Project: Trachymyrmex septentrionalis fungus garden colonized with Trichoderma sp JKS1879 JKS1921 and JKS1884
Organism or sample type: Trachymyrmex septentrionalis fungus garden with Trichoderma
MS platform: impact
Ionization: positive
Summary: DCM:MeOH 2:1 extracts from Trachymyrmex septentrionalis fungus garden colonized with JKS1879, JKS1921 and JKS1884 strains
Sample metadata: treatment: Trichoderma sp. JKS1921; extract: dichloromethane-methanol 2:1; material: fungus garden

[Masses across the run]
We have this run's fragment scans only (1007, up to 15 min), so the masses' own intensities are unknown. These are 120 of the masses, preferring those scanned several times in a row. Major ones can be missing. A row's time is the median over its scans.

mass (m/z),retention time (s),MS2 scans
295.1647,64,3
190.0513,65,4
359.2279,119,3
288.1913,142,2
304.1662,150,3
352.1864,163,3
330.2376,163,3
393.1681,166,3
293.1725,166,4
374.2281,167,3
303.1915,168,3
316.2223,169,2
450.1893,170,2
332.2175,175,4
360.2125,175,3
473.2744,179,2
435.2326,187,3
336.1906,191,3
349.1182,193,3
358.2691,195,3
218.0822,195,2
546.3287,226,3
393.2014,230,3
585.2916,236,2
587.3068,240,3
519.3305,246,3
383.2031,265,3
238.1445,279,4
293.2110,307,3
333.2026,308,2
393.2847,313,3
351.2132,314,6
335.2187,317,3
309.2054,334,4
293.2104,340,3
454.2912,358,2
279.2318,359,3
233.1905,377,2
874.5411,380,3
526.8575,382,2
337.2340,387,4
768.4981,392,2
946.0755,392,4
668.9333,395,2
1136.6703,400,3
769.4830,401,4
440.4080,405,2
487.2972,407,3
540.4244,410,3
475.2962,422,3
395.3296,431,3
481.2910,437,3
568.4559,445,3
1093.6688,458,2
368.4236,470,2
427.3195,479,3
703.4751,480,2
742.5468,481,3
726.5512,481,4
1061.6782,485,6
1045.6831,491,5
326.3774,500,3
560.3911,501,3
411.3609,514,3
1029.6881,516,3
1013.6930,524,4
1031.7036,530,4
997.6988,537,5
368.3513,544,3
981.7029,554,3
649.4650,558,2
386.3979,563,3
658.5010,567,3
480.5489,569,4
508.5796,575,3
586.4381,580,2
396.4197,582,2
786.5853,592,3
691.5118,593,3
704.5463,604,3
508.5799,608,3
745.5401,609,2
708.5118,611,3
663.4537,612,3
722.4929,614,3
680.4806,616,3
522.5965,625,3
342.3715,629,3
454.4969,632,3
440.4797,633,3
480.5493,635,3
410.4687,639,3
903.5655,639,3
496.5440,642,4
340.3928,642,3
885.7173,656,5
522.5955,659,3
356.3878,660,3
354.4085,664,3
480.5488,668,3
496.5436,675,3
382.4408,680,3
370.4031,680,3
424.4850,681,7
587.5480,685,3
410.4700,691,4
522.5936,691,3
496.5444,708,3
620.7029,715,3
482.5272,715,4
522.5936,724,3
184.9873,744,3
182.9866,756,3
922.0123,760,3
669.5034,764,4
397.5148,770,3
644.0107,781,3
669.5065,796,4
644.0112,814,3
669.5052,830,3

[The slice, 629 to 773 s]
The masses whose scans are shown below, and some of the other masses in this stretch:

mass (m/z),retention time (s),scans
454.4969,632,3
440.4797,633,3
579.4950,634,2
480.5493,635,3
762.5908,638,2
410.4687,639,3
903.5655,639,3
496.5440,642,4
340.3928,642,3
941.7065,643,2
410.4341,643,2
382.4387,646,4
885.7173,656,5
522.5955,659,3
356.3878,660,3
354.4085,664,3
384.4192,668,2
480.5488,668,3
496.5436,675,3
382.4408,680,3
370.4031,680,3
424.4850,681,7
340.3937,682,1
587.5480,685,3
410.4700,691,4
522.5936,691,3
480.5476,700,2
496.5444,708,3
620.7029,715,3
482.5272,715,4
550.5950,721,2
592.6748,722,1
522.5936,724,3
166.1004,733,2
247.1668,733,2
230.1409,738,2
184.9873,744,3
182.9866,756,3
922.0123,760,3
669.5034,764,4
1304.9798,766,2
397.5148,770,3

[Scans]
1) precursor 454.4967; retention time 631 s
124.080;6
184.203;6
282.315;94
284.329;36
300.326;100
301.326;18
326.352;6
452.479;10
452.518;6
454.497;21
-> Tentative composition C30H64NO+. This scan alone may not settle the call.

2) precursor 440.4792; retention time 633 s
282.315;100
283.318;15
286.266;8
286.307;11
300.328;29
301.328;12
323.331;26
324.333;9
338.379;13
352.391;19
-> The ion is C29H62NO+. This scan alone may not settle the call. Estimated probability 0.93.
Fragment ions: m/z 282.315 C19H40N+ loss of C10H22O; m/z 300.328 C19H42NO+ loss of C10H20; m/z 338.379 C23H48N+ loss of C6H14O

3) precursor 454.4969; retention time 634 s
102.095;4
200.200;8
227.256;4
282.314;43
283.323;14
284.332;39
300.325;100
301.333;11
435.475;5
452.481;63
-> Tentative composition C30H64NO+. This scan alone may not settle the call.

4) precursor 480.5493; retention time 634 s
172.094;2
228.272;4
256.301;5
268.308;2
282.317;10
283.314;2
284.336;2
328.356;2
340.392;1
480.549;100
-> The ion is C33H70N+. Estimated probability 0.94.
Fragment ions: m/z 228.272 C15H34N+; m/z 256.301 C17H38N+; m/z 282.317 C19H40N+ loss of C14H30; m/z 480.549 C33H70N+ (precursor)

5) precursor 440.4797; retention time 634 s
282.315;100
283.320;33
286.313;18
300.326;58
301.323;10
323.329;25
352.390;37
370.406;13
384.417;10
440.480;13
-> The ion is C29H62NO+. This scan alone may not settle the call.

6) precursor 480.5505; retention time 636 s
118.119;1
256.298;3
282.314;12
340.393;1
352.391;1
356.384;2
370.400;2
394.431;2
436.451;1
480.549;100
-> Tentative composition C33H70N+.

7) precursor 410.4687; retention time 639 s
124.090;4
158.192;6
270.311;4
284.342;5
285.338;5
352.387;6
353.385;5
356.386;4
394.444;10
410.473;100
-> Tentative composition C28H60N+. This scan alone may not settle the call.

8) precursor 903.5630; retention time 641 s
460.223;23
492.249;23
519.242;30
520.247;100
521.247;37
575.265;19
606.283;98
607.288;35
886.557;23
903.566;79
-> Tentative composition C55H75N4O7+. The call may need more than this one scan. Estimated probability 0.63.
Fragment ions: m/z 460.223 C27H30N3O4+; m/z 606.283 C36H38N4O5+•; m/z 903.566 C55H75N4O7+ (precursor)

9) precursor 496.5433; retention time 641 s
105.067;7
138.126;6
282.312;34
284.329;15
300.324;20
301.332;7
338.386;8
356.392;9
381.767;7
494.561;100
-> Tentative composition C33H70NO+. This scan alone may not settle the call. Some main peaks are unassigned, so the spectrum may be mixed.

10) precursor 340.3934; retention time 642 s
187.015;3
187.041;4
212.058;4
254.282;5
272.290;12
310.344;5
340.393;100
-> Tentative composition C23H50N+. This scan alone may not settle the call.

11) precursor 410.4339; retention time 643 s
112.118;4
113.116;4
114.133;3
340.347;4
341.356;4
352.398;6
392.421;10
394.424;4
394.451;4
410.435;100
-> Tentative composition C27H56NO+. This scan alone may not settle the call.

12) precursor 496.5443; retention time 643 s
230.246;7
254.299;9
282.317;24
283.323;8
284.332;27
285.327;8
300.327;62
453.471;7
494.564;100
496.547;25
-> Tentative composition C33H70NO+. Estimated probability 0.67.
Fragment ions: m/z 282.317 C19H40N+; m/z 284.332 C19H42N+; m/z 300.327 C19H42NO+ loss of C14H28; m/z 496.547 C33H70NO+ (precursor)
Structure candidates for C33H70NO [M]+, most likely first: CCCCCCCCCCCCCC[N+](C)(CCCCCCCCCCCCCC)CC(O)CC (in silico) 0.05; CCCCCCCCCCCCCCC[N+](C)(CCCCCCCCCCCCCC)CC(C)O (in silico) 0.03; CCCCCCCCCCCCCCCC(O)C[N+](C)(C)CCCCCCCCCCCCCC (in silico) 0.03; not listed 0.89

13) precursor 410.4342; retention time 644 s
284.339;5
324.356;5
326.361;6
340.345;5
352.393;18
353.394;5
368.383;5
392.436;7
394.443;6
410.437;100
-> Tentative composition C27H56NO+. This scan alone may not settle the call.

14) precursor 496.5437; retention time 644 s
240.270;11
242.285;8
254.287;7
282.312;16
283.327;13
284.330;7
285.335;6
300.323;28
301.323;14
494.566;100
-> The ion is C33H70NO+. This scan alone may not settle the call. Some main peaks are unassigned, so the spectrum may be mixed.

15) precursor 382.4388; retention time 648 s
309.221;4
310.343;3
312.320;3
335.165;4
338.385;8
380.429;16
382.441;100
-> Tentative composition C26H56N+.

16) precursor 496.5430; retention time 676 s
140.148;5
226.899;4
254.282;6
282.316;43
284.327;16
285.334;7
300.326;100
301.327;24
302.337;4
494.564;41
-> The ion is C33H70NO+. Estimated probability 1.00.
Fragment ions: m/z 282.316 C19H40N+; m/z 300.326 C19H42NO+ loss of C14H28

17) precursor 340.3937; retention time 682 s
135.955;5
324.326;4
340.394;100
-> Tentative composition C23H50N+. This scan alone may not settle the call.

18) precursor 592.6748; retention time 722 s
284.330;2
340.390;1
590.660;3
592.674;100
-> The ion is C41H86N+. This scan alone may not settle the call.

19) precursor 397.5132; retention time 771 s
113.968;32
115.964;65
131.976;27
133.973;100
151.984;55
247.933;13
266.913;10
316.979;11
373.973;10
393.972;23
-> Reads as inorganic or metal-containing ion. Estimated probability 0.80.

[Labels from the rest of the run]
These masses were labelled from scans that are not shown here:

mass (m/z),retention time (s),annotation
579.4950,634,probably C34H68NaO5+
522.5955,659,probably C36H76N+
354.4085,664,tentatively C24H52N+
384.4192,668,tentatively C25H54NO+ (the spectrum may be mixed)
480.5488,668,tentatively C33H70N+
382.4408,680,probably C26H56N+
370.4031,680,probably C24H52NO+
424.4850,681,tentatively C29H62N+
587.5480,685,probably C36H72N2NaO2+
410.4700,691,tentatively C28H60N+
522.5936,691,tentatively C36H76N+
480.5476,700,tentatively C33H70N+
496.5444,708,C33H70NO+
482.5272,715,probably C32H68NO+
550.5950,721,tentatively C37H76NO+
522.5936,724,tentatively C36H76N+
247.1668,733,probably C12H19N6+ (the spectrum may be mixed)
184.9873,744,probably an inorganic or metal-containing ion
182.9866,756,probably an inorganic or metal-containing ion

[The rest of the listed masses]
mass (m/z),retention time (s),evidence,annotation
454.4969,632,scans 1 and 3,tentatively C30H64NO+
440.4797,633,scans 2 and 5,probably C29H62NO+
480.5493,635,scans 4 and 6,C33H70N+
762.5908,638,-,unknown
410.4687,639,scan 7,tentatively C28H60N+
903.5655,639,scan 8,tentatively C55H75N4O7+
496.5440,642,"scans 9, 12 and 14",tentatively C33H70NO+ (the spectrum may be mixed)
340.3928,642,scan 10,tentatively C23H50N+
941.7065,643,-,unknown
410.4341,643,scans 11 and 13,tentatively C27H56NO+
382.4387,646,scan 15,tentatively C26H56N+
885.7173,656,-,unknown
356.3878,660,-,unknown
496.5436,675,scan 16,C33H70NO+
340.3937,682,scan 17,tentatively C23H50N+
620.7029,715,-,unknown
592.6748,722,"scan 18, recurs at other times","probably C41H86N+ (perhaps background, or a peak's tail)"
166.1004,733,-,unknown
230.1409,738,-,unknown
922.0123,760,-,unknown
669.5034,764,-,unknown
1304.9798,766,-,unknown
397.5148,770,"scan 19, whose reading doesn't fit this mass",unknown